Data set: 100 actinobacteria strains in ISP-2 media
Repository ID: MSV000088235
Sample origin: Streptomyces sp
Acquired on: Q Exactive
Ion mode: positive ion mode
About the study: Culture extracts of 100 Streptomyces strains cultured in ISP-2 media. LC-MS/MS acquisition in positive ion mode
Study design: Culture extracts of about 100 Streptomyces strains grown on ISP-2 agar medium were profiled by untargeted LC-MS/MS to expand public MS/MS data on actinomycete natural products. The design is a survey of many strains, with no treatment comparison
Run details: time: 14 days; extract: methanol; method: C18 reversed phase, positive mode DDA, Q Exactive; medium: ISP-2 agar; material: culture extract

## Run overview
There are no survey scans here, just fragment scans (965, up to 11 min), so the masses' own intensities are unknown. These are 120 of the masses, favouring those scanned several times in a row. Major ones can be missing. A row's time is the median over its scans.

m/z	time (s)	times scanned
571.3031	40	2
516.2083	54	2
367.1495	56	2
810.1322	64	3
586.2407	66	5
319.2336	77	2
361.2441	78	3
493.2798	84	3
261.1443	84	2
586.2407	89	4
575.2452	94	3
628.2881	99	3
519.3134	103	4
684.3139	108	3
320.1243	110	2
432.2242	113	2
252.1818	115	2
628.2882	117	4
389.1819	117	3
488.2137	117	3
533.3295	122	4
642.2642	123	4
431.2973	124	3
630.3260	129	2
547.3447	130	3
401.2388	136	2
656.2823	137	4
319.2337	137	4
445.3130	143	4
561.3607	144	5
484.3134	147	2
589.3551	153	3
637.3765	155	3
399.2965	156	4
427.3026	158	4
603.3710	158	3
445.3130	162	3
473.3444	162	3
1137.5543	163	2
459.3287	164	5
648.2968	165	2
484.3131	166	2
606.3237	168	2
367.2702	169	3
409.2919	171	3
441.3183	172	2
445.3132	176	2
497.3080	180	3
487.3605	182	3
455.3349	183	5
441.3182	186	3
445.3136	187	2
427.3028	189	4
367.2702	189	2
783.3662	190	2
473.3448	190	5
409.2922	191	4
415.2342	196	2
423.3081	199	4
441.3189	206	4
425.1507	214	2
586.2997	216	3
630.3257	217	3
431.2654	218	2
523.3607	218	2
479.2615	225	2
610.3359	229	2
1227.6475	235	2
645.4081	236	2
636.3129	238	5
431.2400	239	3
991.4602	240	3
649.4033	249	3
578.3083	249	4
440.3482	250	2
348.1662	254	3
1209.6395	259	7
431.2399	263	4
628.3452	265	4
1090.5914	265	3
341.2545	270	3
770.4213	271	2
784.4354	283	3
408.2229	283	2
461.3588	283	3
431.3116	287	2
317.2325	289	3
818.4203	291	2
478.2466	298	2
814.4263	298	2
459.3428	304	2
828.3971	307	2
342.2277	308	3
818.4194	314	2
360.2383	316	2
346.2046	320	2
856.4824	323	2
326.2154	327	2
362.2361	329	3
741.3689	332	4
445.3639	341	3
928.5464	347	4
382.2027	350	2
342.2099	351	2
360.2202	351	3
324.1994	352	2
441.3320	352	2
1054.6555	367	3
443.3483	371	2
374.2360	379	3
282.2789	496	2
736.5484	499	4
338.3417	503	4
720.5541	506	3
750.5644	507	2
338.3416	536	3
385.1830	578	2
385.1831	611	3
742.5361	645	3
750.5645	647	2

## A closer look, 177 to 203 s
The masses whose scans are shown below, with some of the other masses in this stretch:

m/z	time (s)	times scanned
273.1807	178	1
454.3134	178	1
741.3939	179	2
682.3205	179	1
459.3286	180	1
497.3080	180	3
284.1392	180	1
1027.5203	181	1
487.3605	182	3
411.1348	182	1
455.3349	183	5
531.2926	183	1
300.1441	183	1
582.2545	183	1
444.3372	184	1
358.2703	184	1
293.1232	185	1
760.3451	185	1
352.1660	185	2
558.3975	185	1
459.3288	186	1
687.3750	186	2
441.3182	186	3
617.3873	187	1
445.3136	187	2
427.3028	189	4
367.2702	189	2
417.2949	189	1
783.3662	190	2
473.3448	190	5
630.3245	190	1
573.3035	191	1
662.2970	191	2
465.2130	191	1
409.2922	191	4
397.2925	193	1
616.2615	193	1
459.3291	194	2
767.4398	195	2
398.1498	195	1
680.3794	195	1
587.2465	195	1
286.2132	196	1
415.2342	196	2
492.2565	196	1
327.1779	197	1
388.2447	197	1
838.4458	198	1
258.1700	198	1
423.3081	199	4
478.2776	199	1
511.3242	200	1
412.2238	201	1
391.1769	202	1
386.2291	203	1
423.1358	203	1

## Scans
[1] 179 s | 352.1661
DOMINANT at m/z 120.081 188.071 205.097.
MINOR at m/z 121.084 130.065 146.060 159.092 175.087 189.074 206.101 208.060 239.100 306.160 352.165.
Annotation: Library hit: H-phe-trp-oh; C20H21N3O3; [M+H]+; NC(Cc1ccccc1)C(=O)NC(Cc1c[nH]c2ccccc12)C(=O)O.
Peaks: 120.081 C8H10N+ phenylalanine immonium; 130.065 C9H8N+ indolylmethyl (quinolinium); 146.060 C9H8NO+; 159.092 C10H11N2+ tryptophan immonium; 175.087 C10H11N2O+; 188.071 C11H10NO2+ (*C(Cc1c[nH]c2ccccc12)C(=O)O); 205.097 C11H13N2O2+ (*NC(Cc1c[nH]c2ccccc12)C(=O)O); 306.160 C19H20N3O+ (loss of CH2O2); 352.165 precursor

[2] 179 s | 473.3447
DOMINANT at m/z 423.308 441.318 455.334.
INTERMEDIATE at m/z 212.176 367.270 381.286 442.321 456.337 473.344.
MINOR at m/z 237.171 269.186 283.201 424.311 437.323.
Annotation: Precursor loses H2O to 455.334, CH4O to 441.318. No formula scored well. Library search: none.

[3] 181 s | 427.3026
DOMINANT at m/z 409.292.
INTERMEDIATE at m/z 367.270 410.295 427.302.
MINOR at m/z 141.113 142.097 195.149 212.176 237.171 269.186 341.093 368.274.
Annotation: C20H38N6O4, [M+H]+: leupeptin or an isomer (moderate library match). CC(=O)NC(CC(C)C)C(=O)NC(CC(C)C)C(=O)NC(C=O)CCCN=C(N)N.
Peaks: 141.113 C6H13N4+; 142.097 C6H12N3O+; 212.176 C11H22N3O+; 237.171 C12H21N4O+; 269.186 C14H25N2O3+; 367.270 C19H35N4O3+ (loss of CH4N2O); 409.292 C20H37N6O3+ (loss of H2O); 427.302 precursor

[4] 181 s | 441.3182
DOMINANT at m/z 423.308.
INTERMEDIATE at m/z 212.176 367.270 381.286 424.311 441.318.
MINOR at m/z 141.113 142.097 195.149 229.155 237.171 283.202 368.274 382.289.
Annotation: Leupeptin Pr-LL, C21H40N6O4, [M+H]+, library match (level 2). SMILES CCC(=O)NC(CC(C)C)C(=O)NC(CC(C)C)C(=O)NC(C=O)CCCN=C(N)N Regioisomers cannot be ruled out by MS2. Class: Carboxylic acids and derivatives.
Peaks: 141.113 C6H13N4+; 195.149 C11H19N2O+; 212.176 C11H22N3O+; 237.171 C12H21N4O+; 283.202 C15H27N2O3+; 381.286 C20H37N4O3+ (loss of CH4N2O); 423.308 C21H39N6O3+ (loss of H2O); 441.318 precursor

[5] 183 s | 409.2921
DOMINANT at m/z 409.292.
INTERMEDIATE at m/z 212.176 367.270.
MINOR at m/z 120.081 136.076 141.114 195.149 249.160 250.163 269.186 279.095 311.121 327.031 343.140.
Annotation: Composition C20H37N6O3+; not identified further. Likely class: Carboxylic acids and derivatives.
Possible structures for C20H38N6O4 [M+H-H2O]+ (probability): 0.29 leupeptin, CC(=O)NC(CC(C)C)C(=O)NC(CC(C)C)C(=O)NC(C=O)CCCNC(=N)N; 0.71 none of these
Peaks: 120.081 C8H10N+; 136.076 C8H10NO+; 141.114 C6H13N4+; 195.149 C11H19N2O+; 212.176 C11H22N3O+; 249.160 C14H21N2O2+; 269.186 C14H25N2O3+; 367.270 C19H35N4O3+ (loss of CH2N2); 409.292 precursor

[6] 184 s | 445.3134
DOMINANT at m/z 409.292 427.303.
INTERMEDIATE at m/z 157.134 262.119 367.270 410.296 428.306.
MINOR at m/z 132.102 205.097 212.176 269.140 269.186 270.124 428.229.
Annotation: Tentative composition C20H41N6O5+. Another ion of the same compound would help confirm this.
Peaks: 132.102 C6H14NO2+; 157.134 C8H17N2O+; 205.097 C11H13N2O2+; 212.176 C11H22N3O+; 269.140 C14H21O5+; 269.186 C14H25N2O3+; 367.270 C19H35N4O3+ (loss of CH6N2O2); 409.292 C20H37N6O3+ (loss of 2 H2O); 427.303 C20H39N6O4+ (loss of H2O)

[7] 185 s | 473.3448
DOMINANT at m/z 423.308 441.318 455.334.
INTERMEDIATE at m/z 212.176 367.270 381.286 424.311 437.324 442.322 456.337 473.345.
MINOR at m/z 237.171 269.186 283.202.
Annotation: Precursor loses H2O to 455.334, CH4O to 441.318, 2 H2O to 437.324. No formula scored well. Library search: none.

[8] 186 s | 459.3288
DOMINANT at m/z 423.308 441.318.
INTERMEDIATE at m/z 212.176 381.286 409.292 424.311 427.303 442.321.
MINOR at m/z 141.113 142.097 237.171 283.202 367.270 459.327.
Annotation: Composition C21H43N6O5+; not identified further. Another ion of the same compound would help confirm this.
Peaks: 141.113 C6H13N4+; 142.097 C6H12N3O+; 212.176 C11H22N3O+; 283.202 C15H27N2O3+; 367.270 C19H35N4O3+ (loss of C2H8N2O2); 381.286 C20H37N4O3+ (loss of CH6N2O2); 409.292 C20H37N6O3+; 423.308 C21H39N6O3+ (loss of 2 H2O); 427.303 C20H39N6O4+ (loss of CH4O); 441.318 C21H41N6O4+ (loss of H2O); 459.327 precursor

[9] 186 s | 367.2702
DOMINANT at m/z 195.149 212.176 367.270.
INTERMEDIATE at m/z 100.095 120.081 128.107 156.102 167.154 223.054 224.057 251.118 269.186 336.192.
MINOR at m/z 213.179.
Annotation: Composition C19H35N4O3+; not identified further. May be an in-source fragment.
Peaks: 120.081 C8H10N+; 128.107 C7H14NO+; 156.102 C8H14NO2+; 167.154 C10H19N2+; 195.149 C11H19N2O+; 212.176 C11H22N3O+; 269.186 C14H25N2O3+ (loss of C5H10N2); 367.270 precursor

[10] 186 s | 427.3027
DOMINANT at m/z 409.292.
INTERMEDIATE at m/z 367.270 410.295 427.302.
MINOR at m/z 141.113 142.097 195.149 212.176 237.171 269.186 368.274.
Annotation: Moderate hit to leupeptin, CC(=O)NC(CC(C)C)C(=O)NC(CC(C)C)C(=O)NC(C=O)CCCN=C(N)N; C20H38N6O4 as [M+H]+. The formula is firmer than the structure. Belongs to Organic acids and derivatives > Carboxylic acids and derivatives.
Peaks: 141.113 C6H13N4+; 142.097 C6H12N3O+; 212.176 C11H22N3O+; 237.171 C12H21N4O+; 269.186 C14H25N2O3+; 367.270 C19H35N4O3+ (loss of CH4N2O); 409.292 C20H37N6O3+ (loss of H2O); 427.302 precursor

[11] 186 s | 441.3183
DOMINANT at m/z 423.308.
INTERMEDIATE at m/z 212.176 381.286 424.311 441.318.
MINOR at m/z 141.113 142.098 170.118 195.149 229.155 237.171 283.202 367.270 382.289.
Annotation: Neutral formula C21H40N6O4 ([M+H]+); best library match Leupeptin Pr-LL, SMILES CCC(=O)NC(CC(C)C)C(=O)NC(CC(C)C)C(=O)NC(C=O)CCCN=C(N)N. Isomers are not excluded. Compound class: Organic acids and derivatives > Carboxylic acids and derivatives.
Peaks: 141.113 C6H13N4+; 170.118 C9H16NO2+; 195.149 C11H19N2O+; 212.176 C11H22N3O+; 237.171 C12H21N4O+; 283.202 C15H27N2O3+; 381.286 C20H37N4O3+ (loss of CH4N2O); 423.308 C21H39N6O3+ (loss of H2O); 441.318 precursor

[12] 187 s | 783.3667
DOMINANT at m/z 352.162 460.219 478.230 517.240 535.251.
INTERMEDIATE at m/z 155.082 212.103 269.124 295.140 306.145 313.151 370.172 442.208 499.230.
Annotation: Fragments with one fitting formula: 155.082 C7H11N2O2+. No formula scored well. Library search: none.

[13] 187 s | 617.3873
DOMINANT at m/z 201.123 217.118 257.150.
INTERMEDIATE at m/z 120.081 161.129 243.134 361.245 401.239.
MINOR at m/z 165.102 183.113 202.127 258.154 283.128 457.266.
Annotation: Likely formula C28H52N6O9 ([M+H]+, ion C28H53N6O9+). Likely class: Fatty Acyls.
Peaks: 120.081 C8H10N+; 161.129 C7H17N2O2+; 165.102 C9H13N2O+; 183.113 C9H15N2O2+; 201.123 C9H17N2O3+; 217.118 C9H17N2O4+; 283.128 C13H19N2O5+; 361.245 C16H33N4O5+; 401.239 C18H33N4O6+; 457.266 C21H37N4O7+

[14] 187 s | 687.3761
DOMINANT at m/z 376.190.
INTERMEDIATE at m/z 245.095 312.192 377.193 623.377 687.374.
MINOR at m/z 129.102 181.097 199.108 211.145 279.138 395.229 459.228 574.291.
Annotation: Formula candidates: C39H51N4O7+, score 0.11. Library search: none.

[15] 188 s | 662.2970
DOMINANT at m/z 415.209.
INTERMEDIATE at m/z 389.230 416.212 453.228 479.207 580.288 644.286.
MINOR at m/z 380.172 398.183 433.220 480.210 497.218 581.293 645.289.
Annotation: C30H41FN7O9+ fits the precursor's mass; [M+H]+ of C30H40FN7O9. Structure not assigned.
Peaks: 644.286 C30H39FN7O8+ (loss of H2O)

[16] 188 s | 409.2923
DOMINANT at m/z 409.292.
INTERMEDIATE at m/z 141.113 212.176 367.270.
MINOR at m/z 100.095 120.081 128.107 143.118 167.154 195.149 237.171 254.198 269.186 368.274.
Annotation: Composition C20H37N6O3+; not identified further.
Possible structures for C20H38N6O4 [M+H-H2O]+ (probability): 0.29 leupeptin, CC(=O)NC(CC(C)C)C(=O)NC(CC(C)C)C(=O)NC(C=O)CCCNC(=N)N; 0.71 none of these
Peaks: 120.081 C8H10N+; 128.107 C7H14NO+; 141.113 C6H13N4+; 167.154 C10H19N2+; 195.149 C11H19N2O+; 212.176 C11H22N3O+; 237.171 C12H21N4O+; 254.198 C12H24N5O+; 269.186 C14H25N2O3+; 367.270 C19H35N4O3+ (loss of CH2N2); 409.292 precursor

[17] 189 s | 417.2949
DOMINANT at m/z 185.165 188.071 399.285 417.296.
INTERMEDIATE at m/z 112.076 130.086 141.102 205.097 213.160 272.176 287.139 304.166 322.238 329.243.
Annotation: Precursor loses H2O to 399.285. Fragments with one fitting formula: 130.086 C6H12NO2+. No formula scored well. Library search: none.

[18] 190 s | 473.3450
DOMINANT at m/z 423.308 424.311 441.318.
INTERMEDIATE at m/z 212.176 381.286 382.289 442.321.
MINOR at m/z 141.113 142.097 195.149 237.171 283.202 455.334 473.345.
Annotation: Precursor loses CH4O to 441.318. Fragments with one fitting formula: 141.113 C6H13N4+. No formula scored well. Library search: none.

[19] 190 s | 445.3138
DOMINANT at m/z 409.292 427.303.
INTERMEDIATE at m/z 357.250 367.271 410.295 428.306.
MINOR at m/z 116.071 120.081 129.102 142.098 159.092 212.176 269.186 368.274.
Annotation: Composition C20H41N6O5+; not identified further. Another ion of the same compound would help confirm this.
Peaks: 116.071 C5H10NO2+; 129.102 C6H13N2O+; 142.098 C6H12N3O+; 159.092 C10H11N2+; 212.176 C11H22N3O+; 269.186 C14H25N2O3+; 357.250 C17H33N4O4+ (loss of C3H8N2O); 367.271 C19H35N4O3+ (loss of CH6N2O2); 409.292 C20H37N6O3+ (loss of 2 H2O); 427.303 C20H39N6O4+ (loss of H2O)

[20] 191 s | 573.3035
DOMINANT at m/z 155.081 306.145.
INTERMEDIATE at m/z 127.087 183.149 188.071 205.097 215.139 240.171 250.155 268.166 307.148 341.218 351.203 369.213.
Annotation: Likely formula C28H40N6O7 ([M+H]+, ion C28H41N6O7+). Likely class: Polypeptides.
Possible structures for C28H40N6O7 [M+H]+ (probability): 0.13 CC(C)CC(NC(=O)C1CCCN1C(=O)CN)C(=O)NC(C(=O)NC(Cc1c[nH]c2ccccc12)C(=O)O)C(C)O (in silico); 0.04 CCC(C)C(NC(=O)C1CCCN1C(=O)CN)C(=O)NC(C(=O)NC(Cc1c[nH]c2ccccc12)C(=O)O)C(C)O (in silico); 0.83 none of these
Peaks: 127.087 C6H11N2O+; 155.081 C7H11N2O2+; 183.149 C10H19N2O+; 188.071 C11H10NO2+; 205.097 C11H13N2O2+; 215.139 C10H19N2O3+; 240.171 C12H22N3O2+; 250.155 C13H20N3O2+; 268.166 C13H22N3O3+; 306.145 C15H20N3O4+; 341.218 C16H29N4O4+; 351.203 C17H27N4O4+; 369.213 C17H29N4O5+

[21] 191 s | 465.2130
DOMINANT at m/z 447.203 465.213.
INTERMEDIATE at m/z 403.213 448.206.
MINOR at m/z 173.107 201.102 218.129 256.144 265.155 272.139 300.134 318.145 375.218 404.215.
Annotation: Likely formula C25H28N4O5 ([M+H]+, ion C25H29N4O5+).
Peaks: 173.107 C11H13N2+; 218.129 C12H16N3O+; 272.139 C15H18N3O2+; 375.218 C23H27N4O+ (loss of C2H2O4); 403.213 C24H27N4O2+ (loss of CH2O3); 447.203 C25H27N4O4+ (loss of H2O); 465.213 precursor

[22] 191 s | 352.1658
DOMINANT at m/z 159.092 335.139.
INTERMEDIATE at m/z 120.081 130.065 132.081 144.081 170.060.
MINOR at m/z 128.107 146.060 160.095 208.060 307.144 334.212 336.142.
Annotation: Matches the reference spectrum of Trp-Phe. Formula C20H21N3O3, ion [M+H]+, structure NC(Cc1c[nH]c2ccccc12)C(=O)NC(Cc1ccccc1)C(=O)O. No standard was run, so an isomer is possible. Belongs to Organic acids and derivatives > Carboxylic acids and derivatives.
Peaks: 120.081 C8H10N+ phenylalanine immonium; 130.065 C9H8N+ indolylmethyl (quinolinium); 132.081 C9H10N+ (*Cc1c[nH]c2ccccc12); 144.081 C10H10N+; 146.060 C9H8NO+; 159.092 C10H11N2+ tryptophan immonium; 170.060 C11H8NO+; 307.144 C19H19N2O2+ (loss of CH3NO); 335.139 C20H19N2O3+ (loss of NH3)

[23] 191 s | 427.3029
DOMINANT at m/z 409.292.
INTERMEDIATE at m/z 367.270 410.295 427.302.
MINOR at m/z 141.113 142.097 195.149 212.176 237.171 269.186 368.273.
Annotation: Tentative: leupeptin (C20H38N6O4, [M+H]+), CC(=O)NC(CC(C)C)C(=O)NC(CC(C)C)C(=O)NC(C=O)CCCN=C(N)N, or a close isomer.
Peaks: 141.113 C6H13N4+; 142.097 C6H12N3O+; 212.176 C11H22N3O+; 237.171 C12H21N4O+; 269.186 C14H25N2O3+; 367.270 C19H35N4O3+ (loss of CH4N2O); 409.292 C20H37N6O3+ (loss of H2O); 427.302 precursor

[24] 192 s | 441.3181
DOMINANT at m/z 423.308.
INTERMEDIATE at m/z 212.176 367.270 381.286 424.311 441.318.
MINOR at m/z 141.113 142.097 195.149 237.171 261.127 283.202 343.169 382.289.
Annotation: [M+H]+ of Leupeptin Pr-LL (C21H40N6O4); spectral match. CCC(=O)NC(CC(C)C)C(=O)NC(CC(C)C)C(=O)NC(C=O)CCCN=C(N)N Stereochemistry is not determined.
Peaks: 141.113 C6H13N4+; 195.149 C11H19N2O+; 212.176 C11H22N3O+; 237.171 C12H21N4O+; 283.202 C15H27N2O3+; 381.286 C20H37N4O3+ (loss of CH4N2O); 423.308 C21H39N6O3+ (loss of H2O); 441.318 precursor

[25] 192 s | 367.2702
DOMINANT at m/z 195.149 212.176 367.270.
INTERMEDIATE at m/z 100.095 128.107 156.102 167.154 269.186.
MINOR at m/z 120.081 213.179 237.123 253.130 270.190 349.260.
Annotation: Composition C19H35N4O3+; not identified further. Likely class: Carboxylic acids and derivatives. May be an in-source fragment.
Peaks: 120.081 C8H10N+; 128.107 C7H14NO+; 156.102 C8H14NO2+; 167.154 C10H19N2+; 195.149 C11H19N2O+; 212.176 C11H22N3O+; 237.123 C12H17N2O3+; 253.130 C11H17N4O3+; 269.186 C14H25N2O3+ (loss of C5H10N2); 349.260 C19H33N4O2+ (loss of H2O); 367.270 precursor

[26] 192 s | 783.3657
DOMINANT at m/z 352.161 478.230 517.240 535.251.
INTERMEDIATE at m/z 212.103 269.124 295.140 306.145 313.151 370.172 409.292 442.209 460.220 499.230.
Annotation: No formula scored well. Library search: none.

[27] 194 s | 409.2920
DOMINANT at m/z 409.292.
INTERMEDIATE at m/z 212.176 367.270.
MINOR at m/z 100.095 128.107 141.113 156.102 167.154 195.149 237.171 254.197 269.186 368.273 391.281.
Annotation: Composition C20H37N6O3+; not identified further. Likely class: Carboxylic acids and derivatives.
Possible structures for C20H38N6O4 [M+H-H2O]+ (probability): 0.29 leupeptin, CC(=O)NC(CC(C)C)C(=O)NC(CC(C)C)C(=O)NC(C=O)CCCNC(=N)N; 0.71 none of these
Peaks: 128.107 C7H14NO+; 141.113 C6H13N4+; 156.102 C8H14NO2+; 167.154 C10H19N2+; 195.149 C11H19N2O+; 212.176 C11H22N3O+; 237.171 C12H21N4O+; 254.197 C12H24N5O+; 269.186 C14H25N2O3+; 367.270 C19H35N4O3+ (loss of CH2N2); 391.281 C20H35N6O2+ (loss of H2O); 409.292 precursor

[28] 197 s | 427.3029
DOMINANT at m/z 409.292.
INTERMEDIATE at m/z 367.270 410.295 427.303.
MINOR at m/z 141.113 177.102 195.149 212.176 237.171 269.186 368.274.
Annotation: [M+H]+ of C20H38N6O4. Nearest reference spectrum leupeptin, CC(=O)NC(CC(C)C)C(=O)NC(CC(C)C)C(=O)NC(C=O)CCCN=C(N)N; the fit is partial, so an isomer is as likely.
Peaks: 141.113 C6H13N4+; 212.176 C11H22N3O+; 237.171 C12H21N4O+; 269.186 C14H25N2O3+; 367.270 C19H35N4O3+ (loss of CH4N2O); 409.292 C20H37N6O3+ (loss of H2O); 427.303 precursor

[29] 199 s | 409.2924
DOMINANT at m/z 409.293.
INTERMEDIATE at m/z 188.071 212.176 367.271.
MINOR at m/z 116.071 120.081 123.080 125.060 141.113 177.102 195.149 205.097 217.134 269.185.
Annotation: Tentatively leupeptin, CC(=O)NC(CC(C)C)C(=O)NC(CC(C)C)C(=O)NC(C=O)CCCNC(=N)N or a related isomer (C20H38N6O4, [M+H-H2O]+).
Peaks: 116.071 C5H10NO2+; 120.081 C8H10N+; 123.080 C8H11O+; 125.060 C7H9O2+; 141.113 C6H13N4+; 177.102 C10H13N2O+; 188.071 C11H10NO2+; 195.149 C11H19N2O+; 205.097 C11H13N2O2+; 212.176 C11H22N3O+; 217.134 C13H17N2O+; 269.185 C14H25N2O3+; 367.271 C19H35N4O3+ (loss of CH2N2); 409.293 precursor

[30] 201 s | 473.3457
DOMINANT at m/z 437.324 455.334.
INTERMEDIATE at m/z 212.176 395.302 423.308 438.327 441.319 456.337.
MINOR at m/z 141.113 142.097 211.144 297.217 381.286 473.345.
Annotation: Precursor loses H2O to 455.334, CH4O to 441.319, 2 H2O to 437.324. No formula scored well. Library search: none.

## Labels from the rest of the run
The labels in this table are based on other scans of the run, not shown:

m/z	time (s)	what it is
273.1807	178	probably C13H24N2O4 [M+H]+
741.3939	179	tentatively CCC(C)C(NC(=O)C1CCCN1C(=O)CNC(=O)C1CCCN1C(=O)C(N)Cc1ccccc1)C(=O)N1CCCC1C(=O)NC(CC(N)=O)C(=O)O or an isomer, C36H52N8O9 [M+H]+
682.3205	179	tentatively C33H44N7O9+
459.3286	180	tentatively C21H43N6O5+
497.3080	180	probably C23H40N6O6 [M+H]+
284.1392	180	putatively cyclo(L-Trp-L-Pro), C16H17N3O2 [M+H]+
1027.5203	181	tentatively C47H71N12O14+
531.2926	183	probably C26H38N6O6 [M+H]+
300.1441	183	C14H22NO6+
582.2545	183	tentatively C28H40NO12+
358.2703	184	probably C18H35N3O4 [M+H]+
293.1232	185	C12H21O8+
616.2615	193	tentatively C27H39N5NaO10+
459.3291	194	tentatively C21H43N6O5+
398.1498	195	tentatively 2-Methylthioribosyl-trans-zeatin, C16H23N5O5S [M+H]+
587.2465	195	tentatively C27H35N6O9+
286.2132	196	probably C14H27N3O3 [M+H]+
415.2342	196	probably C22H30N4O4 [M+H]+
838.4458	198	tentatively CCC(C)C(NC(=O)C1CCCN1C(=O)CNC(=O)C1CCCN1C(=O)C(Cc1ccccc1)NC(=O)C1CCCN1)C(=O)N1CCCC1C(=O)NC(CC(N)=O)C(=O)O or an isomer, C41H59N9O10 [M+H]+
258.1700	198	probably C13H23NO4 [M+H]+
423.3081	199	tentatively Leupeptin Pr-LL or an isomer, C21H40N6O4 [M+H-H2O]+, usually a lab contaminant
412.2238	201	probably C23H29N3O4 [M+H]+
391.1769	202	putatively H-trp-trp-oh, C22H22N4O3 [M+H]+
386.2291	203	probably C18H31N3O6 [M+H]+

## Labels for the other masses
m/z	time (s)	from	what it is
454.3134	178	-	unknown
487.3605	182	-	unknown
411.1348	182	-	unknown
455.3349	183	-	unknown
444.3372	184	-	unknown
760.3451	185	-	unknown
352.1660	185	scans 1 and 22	putatively H-phe-trp-oh, C20H21N3O3 [M+H]+
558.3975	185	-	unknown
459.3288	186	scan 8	probably C21H43N6O5+
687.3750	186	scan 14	unknown
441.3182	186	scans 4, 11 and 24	putatively Leupeptin Pr-LL or an isomer, C21H40N6O4 [M+H]+, usually a lab contaminant
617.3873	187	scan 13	probably C28H52N6O9 [M+H]+
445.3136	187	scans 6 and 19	tentatively C20H41N6O5+
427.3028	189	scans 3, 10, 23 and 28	tentatively leupeptin or an isomer, C20H38N6O4 [M+H]+
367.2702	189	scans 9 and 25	C19H35N4O3+
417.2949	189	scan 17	unknown
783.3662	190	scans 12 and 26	unknown
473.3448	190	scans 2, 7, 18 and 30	unknown
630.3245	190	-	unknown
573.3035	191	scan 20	probably C28H40N6O7 [M+H]+
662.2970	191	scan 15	probably C30H40FN7O9 [M+H]+
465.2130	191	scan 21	probably C25H28N4O5 [M+H]+
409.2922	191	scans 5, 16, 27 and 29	tentatively leupeptin or an isomer, C20H38N6O4 [M+H-H2O]+
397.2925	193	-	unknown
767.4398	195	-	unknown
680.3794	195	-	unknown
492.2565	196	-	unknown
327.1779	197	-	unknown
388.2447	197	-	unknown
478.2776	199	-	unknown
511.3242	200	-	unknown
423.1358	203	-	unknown